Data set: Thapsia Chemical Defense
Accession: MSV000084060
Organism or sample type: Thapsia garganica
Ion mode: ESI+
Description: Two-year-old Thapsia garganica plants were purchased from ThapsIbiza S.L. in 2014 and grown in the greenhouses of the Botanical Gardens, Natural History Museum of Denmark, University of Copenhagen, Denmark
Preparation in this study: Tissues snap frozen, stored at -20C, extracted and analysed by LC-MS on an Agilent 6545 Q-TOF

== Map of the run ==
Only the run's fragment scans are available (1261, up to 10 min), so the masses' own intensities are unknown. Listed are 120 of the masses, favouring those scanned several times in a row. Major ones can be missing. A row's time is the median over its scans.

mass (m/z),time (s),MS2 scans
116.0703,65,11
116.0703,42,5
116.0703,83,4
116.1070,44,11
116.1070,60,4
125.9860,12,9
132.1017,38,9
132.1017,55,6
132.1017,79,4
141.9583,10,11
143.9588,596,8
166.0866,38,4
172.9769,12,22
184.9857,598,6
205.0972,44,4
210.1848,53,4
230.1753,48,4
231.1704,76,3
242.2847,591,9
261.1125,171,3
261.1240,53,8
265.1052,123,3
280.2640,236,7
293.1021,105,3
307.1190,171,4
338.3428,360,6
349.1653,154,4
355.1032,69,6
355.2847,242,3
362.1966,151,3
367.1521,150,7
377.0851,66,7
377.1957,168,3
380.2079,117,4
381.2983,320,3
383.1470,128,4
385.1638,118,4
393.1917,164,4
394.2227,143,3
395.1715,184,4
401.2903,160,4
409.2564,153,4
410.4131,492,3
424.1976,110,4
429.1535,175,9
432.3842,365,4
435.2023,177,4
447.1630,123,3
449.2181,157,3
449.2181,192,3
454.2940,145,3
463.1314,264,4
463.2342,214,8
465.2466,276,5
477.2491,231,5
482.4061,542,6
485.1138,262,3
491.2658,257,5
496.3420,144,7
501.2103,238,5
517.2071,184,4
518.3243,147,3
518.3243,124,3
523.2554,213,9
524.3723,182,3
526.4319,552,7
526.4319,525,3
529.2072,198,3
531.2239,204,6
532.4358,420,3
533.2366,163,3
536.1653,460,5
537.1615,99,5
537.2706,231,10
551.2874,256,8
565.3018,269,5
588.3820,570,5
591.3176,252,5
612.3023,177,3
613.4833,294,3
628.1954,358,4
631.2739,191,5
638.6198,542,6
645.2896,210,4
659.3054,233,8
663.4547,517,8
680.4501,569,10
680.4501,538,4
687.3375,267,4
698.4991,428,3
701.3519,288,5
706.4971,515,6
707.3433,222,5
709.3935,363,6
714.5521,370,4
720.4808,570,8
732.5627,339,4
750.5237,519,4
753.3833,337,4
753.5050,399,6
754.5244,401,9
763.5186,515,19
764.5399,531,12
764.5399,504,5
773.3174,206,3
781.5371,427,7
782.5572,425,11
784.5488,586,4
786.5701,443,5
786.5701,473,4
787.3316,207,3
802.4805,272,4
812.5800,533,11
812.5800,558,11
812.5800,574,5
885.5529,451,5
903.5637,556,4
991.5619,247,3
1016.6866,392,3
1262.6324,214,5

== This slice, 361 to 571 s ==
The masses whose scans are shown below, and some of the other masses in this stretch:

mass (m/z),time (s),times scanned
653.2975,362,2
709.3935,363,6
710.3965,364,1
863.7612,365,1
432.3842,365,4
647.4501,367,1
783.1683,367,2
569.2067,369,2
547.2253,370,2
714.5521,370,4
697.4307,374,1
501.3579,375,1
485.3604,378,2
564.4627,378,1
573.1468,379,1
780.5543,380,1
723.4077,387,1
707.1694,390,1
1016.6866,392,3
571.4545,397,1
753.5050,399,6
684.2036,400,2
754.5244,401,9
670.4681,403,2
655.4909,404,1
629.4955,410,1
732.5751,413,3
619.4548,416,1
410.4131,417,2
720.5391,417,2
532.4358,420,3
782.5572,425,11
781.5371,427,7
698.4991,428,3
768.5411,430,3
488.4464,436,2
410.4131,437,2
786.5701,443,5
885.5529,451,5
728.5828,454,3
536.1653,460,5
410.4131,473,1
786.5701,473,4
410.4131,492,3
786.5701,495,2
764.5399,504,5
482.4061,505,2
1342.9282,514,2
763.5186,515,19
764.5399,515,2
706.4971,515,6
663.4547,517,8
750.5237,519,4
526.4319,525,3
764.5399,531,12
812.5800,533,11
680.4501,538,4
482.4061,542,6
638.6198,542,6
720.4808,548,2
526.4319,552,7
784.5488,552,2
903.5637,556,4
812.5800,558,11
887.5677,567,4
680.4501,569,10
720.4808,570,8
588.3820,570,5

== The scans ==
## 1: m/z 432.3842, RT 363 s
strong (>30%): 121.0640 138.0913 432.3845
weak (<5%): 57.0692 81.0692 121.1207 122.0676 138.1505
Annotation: [M+H]+ of C28H49NO2; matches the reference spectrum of CCCCCCCCCCCCCCCCCCCC(=O)NCCc1ccc(O)cc1. Branching and double-bond position are not determined by this spectrum. Class: Phenols.
Peaks:
432.3845 C28H50NO2+ (precursor)
138.0913 C8H12NO+
121.0640 C8H9O+
81.0692 C6H9+
57.0692 C4H9+

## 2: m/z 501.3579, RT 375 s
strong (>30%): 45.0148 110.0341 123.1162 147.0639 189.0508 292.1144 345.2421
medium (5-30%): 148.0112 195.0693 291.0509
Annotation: Low-mass fragments fit 123.1162 C9H15+, 110.0341 C4H4N3O+.

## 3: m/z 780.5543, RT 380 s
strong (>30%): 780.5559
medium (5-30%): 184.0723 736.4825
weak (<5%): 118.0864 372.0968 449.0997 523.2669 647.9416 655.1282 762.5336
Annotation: [M+H]+ of PC 36:5, C44H78NO8P (rule-based lipid annotation).
Peaks:
780.5559 C44H79NO8P+ (precursor)
184.0723 C5H15NO4P+
118.0864 C5H12NO2+

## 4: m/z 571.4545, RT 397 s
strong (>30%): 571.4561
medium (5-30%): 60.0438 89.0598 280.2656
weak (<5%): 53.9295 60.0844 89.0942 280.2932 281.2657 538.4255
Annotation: Low-mass fragments fit 89.0598 C4H9O2+, 60.0438 C2H6NO+.

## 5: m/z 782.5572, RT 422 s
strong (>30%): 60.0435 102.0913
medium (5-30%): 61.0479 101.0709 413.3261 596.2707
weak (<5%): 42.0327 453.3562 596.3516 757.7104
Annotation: Low-mass fragments fit 101.0709 C4H9N2O+, 60.0435 C2H6NO+.

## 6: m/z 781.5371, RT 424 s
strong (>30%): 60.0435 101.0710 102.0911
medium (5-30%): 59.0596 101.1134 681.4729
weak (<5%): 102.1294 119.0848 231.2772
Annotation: Low-mass fragments fit 101.0710 C4H9N2O+, 60.0435 C2H6NO+, 59.0596 C2H7N2+.

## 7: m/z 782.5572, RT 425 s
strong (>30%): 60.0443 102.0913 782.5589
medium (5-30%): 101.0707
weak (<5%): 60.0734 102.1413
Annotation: Low-mass fragments fit 101.0707 C4H9N2O+, 60.0443 C2H6NO+.

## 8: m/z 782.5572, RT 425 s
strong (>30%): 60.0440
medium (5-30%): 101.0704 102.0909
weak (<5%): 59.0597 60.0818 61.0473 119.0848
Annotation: Low-mass fragments fit 101.0704 C4H9N2O+, 60.0440 C2H6NO+.

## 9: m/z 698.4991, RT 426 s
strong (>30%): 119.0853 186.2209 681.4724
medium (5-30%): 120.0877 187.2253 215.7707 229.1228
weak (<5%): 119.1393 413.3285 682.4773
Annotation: Tentative composition C42H68NO7+.
Peaks:
681.4724 C42H65O7+ (loss of NH3)
229.1228 C15H17O2+
186.2209 C12H28N+
119.0853 C9H11+

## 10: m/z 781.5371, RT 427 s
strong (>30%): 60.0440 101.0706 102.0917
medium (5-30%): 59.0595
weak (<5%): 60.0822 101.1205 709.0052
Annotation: Low-mass fragments fit 102.0917 C5H12NO+, 101.0706 C4H9N2O+, 60.0440 C2H6NO+, 59.0595 C2H7N2+.

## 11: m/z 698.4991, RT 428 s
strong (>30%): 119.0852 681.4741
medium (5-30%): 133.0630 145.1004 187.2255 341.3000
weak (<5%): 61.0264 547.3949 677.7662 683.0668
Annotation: Tentative composition C42H68NO7+.
Structure candidates for C42H64O7 [M+NH4]+, most likely first:
CCCCCCCCCCCCCCCCCC(=O)OCC(O)C1OC(c2ccc(C)c(C)c2)OC2COC(c3ccc(C)c(C)c3)OC21: 33%
none of these: 67%
Peaks:
681.4741 C42H65O7+ (loss of NH3)
547.3949 C33H55O6+ (loss of C9H13NO)
145.1004 C11H13+
119.0852 C9H11+

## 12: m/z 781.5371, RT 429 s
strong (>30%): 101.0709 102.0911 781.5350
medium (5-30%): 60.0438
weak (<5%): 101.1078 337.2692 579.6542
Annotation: Low-mass fragments fit 101.0709 C4H9N2O+, 60.0438 C2H6NO+.

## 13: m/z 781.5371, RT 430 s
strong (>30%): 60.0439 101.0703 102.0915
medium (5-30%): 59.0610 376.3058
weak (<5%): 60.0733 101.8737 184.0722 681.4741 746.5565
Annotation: Low-mass fragments fit 101.0703 C4H9N2O+, 60.0439 C2H6NO+, 59.0610 C2H7N2+.

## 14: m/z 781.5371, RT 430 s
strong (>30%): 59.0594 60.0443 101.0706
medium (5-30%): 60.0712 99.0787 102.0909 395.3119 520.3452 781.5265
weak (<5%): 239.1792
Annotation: Low-mass fragments fit 101.0706 C4H9N2O+, 60.0443 C2H6NO+, 59.0594 C2H7N2+.

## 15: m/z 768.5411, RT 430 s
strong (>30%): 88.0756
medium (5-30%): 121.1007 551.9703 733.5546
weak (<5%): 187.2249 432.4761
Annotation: Low-mass fragments fit 121.1007 C9H13+, 88.0756 C4H10NO+.

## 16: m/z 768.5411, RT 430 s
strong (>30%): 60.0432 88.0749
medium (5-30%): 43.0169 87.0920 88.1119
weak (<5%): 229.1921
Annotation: Low-mass fragments fit 88.1119 C5H14N+, 88.0749 C4H10NO+, 87.0920 C4H11N2+, 60.0432 C2H6NO+, 43.0169 C2H3O+.

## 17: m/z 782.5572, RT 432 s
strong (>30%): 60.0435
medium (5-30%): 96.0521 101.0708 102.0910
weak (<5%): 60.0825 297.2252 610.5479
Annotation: Low-mass fragments fit 101.0708 C4H9N2O+, 60.0435 C2H6NO+.

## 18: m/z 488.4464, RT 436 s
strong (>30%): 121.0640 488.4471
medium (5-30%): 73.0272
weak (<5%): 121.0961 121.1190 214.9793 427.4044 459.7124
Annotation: Tentative composition C32H58NO2+.
Peaks:
488.4471 C32H58NO2+ (precursor)
121.0640 C8H9O+
73.0272 C3H5O2+

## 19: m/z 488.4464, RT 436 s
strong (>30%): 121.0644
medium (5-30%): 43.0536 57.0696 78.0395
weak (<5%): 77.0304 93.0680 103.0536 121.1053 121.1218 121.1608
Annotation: The ion is C32H58NO2+.
Peaks:
121.0644 C8H9O+
103.0536 C8H7+
57.0696 C4H9+
43.0536 C3H7+

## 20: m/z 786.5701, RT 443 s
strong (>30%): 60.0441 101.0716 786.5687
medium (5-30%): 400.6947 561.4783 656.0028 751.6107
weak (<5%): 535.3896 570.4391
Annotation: Low-mass fragments fit 101.0716 C4H9N2O+, 60.0441 C2H6NO+.

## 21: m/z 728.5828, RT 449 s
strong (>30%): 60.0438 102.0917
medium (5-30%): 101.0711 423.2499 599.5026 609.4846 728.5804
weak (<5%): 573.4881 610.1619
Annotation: Low-mass fragments fit 102.0917 C5H12NO+, 101.0711 C4H9N2O+, 60.0438 C2H6NO+.

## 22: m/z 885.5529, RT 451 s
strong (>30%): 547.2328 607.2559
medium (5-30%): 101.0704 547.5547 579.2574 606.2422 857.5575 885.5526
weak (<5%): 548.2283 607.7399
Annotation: Likely formula C55H72N4O6 ([M+H]+, ion C55H73N4O6+). Class: Tetrapyrroles and derivatives.
Structure candidates for C55H72N4O6 [M+H]+, most likely first:
Pheophytin-b, C=Cc1c(C)c2cc3nc(c4c5[nH]c(cc6nc(cc1[nH]2)C(C=O)=C6CC)c(C)c5C(=O)C4C(=O)OC)C(CCC(=O)OCC=C(C)CCCC(C)CCCC(C)CCCC(C)C)C3C: 61%
none of these: 39%
Peaks:
885.5526 C55H73N4O6+ (precursor)
857.5575 C54H73N4O5+ (loss of CO)
607.2559 C35H35N4O6+
606.2422 C35H34N4O6+•
579.2574 C34H35N4O5+
547.2328 C33H31N4O4+
101.0704 C4H9N2O+

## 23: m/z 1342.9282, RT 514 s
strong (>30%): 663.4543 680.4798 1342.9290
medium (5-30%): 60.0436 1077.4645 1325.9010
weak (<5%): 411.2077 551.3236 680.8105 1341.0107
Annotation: The ion is C84H130NO8P2+. Another ion of the same compound would help confirm this. Much of the strong signal is not assigned to this ion.

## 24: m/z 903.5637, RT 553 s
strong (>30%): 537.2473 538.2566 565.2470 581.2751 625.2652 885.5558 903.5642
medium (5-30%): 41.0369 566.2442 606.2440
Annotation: Tentatively C=Cc1c(C)c2cc3nc(c4c5nc(cc6[nH]c(cc1[nH]2)c(C)c6CC)C(C)=C5C(=O)OC4(O)C(=O)OC)C(CCC(=O)OCC=C(C)CCCC(C)CCCC(C)CCCC(C)C)C3C or a related isomer (C55H74N4O7, [M+H]+).
Peaks:
903.5642 C55H75N4O7+ (precursor)
885.5558 C55H73N4O6+ (loss of H2O)
625.2652 C35H37N4O7+
606.2440 C37H36NO7+
581.2751 C34H37N4O5+
566.2442 C34H34N2O6+•
565.2470 C33H33N4O5+
537.2473 C32H33N4O4+

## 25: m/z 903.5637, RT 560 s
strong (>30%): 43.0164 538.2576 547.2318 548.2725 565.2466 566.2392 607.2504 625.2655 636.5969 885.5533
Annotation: Tentative composition C55H75N4O7+. Class: Tetrapyrroles and derivatives.
Structure candidates for C55H74N4O7 [M+H]+, most likely first:
C=Cc1c(C)c2cc3nc(c4c5nc(cc6[nH]c(cc1[nH]2)c(C)c6CC)C(C)=C5C(=O)OC4(O)C(=O)OC)C(CCC(=O)OCC=C(C)CCCC(C)CCCC(C)CCCC(C)C)C3C: 14%
none of these: 86%
Peaks:
885.5533 C55H73N4O6+ (loss of H2O)
625.2655 C35H37N4O7+
607.2504 C35H35N4O6+
566.2392 C34H34N2O6+•
565.2466 C33H33N4O5+
548.2725 C31H38N3O6+
547.2318 C33H31N4O4+

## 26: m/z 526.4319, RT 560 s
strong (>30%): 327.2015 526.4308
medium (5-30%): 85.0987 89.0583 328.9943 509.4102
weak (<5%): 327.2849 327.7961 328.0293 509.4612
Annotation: Likely formula C27H56O8 ([M+NH4]+, ion C27H60NO8+). Class: Organooxygen compounds. A better scan would help confirm this.
Peaks:
526.4308 C27H60NO8+ (precursor)
327.2015 C14H31O8+ (loss of C13H29N)

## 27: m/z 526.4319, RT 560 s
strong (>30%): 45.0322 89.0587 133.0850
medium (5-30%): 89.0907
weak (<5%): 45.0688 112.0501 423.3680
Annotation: Likely formula C27H56O8 ([M+NH4]+, ion C27H60NO8+). Class: Organooxygen compounds.
Structure candidates for C27H56O8 [M+NH4]+, most likely first:
CCCCCCCCCCCCCOCCOCCOCCOCCOCCOCCOCCO: 21%
none of these: 79%
Peaks:
45.0322 C2H5O+

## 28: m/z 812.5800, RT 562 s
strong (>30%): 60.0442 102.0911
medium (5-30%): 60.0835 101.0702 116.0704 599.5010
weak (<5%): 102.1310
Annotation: Low-mass fragments fit 116.0704 C5H10NO2+, 101.0702 C4H9N2O+, 60.0442 C2H6NO+.

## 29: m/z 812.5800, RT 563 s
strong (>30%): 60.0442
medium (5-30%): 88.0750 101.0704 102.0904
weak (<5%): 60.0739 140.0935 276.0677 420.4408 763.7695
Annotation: Low-mass fragments fit 101.0704 C4H9N2O+, 88.0750 C4H10NO+, 60.0442 C2H6NO+.

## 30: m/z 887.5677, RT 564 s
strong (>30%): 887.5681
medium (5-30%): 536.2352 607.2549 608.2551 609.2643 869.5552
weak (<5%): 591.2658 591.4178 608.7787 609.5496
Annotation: Tentative composition C55H75N4O6+. A better scan would help confirm this.

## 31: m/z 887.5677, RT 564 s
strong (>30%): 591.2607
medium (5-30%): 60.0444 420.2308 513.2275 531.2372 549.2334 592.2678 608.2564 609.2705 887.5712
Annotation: Tentative composition C55H75N4O6+. Class: Tetrapyrroles and derivatives.
Structure candidates for C55H74N4O6 [M+H]+, most likely first:
Bacteriochlorophyll B, CC=C1c2cc3[nH]c4c(c3C)C(=O)C(C(=O)OC)c4c3nc(cc4[nH]c(cc(n2)C1C)c(C(C)=O)c4C)C(C)C3CCC(=O)OCC=C(C)CCCC(C)CCCC(C)CCCC(C)C: 21%
C=Cc1c2[nH]c(c1C)C=C1NC(=C3c4[nH]c(c(C)c4C(=O)C3C(=O)OC)C=c3[nH]c(c(C=O)c3CC)=C2)C(CCC(=O)OCC=C(C)CCCC(C)CCCC(C)CCCC(C)C)C1C: 3%
none of these: 76%
Peaks:
887.5712 C55H75N4O6+ (precursor)
609.2705 C35H37N4O6+
592.2678 C37H38NO6+
591.2607 C35H35N4O5+
549.2334 C34H33N2O5+
531.2372 C33H31N4O3+
420.2308 C30H30NO+
60.0444 C2H6NO+

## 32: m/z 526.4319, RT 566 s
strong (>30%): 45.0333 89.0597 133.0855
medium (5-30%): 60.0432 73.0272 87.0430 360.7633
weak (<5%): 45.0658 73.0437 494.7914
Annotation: Tentative composition C27H60NO8+. Class: Organooxygen compounds.
Peaks:
87.0430 C4H7O2+
73.0272 C3H5O2+
45.0333 C2H5O+

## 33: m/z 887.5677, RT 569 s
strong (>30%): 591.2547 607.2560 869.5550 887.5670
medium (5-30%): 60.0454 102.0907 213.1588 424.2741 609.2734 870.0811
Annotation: Tentative composition C55H75N4O6+. Class: Tetrapyrroles and derivatives.
Structure candidates for C55H74N4O6 [M+H]+, most likely first:
Bacteriochlorophyll B, CC=C1c2cc3[nH]c4c(c3C)C(=O)C(C(=O)OC)c4c3nc(cc4[nH]c(cc(n2)C1C)c(C(C)=O)c4C)C(C)C3CCC(=O)OCC=C(C)CCCC(C)CCCC(C)CCCC(C)C: 14%
C=Cc1c(C)c2cc3nc(c4c5[nH]c(cc6nc(cc1[nH]2)C(CO)=C6CC)c(C)c5C(O)=C4C(=O)OC)C(CCC(=O)OCC=C(C)CCCC(C)CCCC(C)CCCC(C)C)C3C: 10%
C=Cc1c(=CO)c2cc3nc(c4c5nc(cc6[nH]c(cc1[nH]2)c(C)c6CC)=C(C)C5=C(O)C4C(=O)OC)C(CCC(=O)OCC=C(C)CCCC(C)CCCC(C)CCCC(C)C)C3C: 7%
C=CC1=C(C)c2cc3[nH]c(c4c5[nH]c(cc6nc(cc1n2)C(CO)=C6CC)c(C)c5C(O)=C4C(=O)OC)C(CCC(=O)OCC=C(C)CCCC(C)CCCC(C)CCCC(C)C)C3C: 6%
CCC1=C(C)c2cc3[nH]c(cc4nc(c5c6[nH]c(cc1n2)c(C)c6C(=O)C5C(=O)OC)C(CCC(=O)OCC=C(C)CCCC(C)CCCC(C)CCCC(C)C)C4C)c(C)c3C(C)=O: 4%
none of these: 59%
Peaks:
887.5670 C55H75N4O6+ (precursor)
869.5550 C55H73N4O5+ (loss of H2O)
609.2734 C35H37N4O6+
607.2560 C35H35N4O6+
591.2547 C35H35N4O5+
424.2741 C29H34N3+
213.1588 C11H21N2O2+
102.0907 C5H12NO+
60.0454 C2H6NO+

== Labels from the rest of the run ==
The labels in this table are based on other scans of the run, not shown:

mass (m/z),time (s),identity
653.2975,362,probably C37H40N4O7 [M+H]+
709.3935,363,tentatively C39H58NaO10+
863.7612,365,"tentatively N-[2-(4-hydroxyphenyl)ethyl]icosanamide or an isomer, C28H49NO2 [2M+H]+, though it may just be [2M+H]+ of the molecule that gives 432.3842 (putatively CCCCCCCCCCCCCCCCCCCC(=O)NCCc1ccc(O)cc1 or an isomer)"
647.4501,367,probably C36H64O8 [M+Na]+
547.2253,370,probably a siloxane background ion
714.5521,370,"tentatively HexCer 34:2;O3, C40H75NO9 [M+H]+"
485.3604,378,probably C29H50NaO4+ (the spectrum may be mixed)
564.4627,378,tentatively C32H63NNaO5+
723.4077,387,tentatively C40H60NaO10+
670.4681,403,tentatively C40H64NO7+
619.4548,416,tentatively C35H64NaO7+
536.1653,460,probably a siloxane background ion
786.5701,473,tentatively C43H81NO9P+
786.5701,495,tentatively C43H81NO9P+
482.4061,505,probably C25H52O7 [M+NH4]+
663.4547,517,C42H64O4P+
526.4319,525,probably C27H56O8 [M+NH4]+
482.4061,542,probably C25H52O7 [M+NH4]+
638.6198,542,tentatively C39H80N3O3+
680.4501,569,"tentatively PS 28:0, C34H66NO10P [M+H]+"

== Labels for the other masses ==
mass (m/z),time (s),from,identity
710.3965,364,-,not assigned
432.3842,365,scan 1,"putatively CCCCCCCCCCCCCCCCCCCC(=O)NCCc1ccc(O)cc1 or an isomer, C28H49NO2 [M+H]+"
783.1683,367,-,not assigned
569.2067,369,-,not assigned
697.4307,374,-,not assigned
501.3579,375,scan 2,not assigned
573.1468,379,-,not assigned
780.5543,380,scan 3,"PC 36:5, C44H78NO8P [M+H]+"
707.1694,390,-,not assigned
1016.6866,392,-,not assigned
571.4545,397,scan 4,not assigned
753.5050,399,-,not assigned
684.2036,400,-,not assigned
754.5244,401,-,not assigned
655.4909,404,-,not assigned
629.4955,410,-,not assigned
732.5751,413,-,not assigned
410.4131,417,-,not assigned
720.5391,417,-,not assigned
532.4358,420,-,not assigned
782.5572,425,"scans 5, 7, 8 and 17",not assigned
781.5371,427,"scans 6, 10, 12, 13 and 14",not assigned
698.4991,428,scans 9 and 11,tentatively C42H68NO7+
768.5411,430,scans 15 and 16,not assigned
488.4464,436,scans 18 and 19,tentatively C32H58NO2+
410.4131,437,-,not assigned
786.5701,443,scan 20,not assigned
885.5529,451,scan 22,probably C55H72N4O6 [M+H]+
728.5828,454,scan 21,not assigned
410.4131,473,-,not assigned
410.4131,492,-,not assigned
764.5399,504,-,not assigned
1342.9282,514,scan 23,probably C84H130NO8P2+ (the spectrum may be mixed)
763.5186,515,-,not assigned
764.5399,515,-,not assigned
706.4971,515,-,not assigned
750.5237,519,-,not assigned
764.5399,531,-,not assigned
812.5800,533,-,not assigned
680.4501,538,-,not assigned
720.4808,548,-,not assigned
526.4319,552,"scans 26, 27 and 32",probably C27H56O8 [M+NH4]+
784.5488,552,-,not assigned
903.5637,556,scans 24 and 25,"tentatively C=Cc1c(C)c2cc3nc(c4c5nc(cc6[nH]c(cc1[nH]2)c(C)c6CC)C(C)=C5C(=O)OC4(O)C(=O)OC)C(CCC(=O)OCC=C(C)CCCC(C)CCCC(C)CCCC(C)C)C3C or an isomer, C55H74N4O7 [M+H]+"
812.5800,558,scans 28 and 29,not assigned
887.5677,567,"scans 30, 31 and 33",tentatively C55H75N4O6+
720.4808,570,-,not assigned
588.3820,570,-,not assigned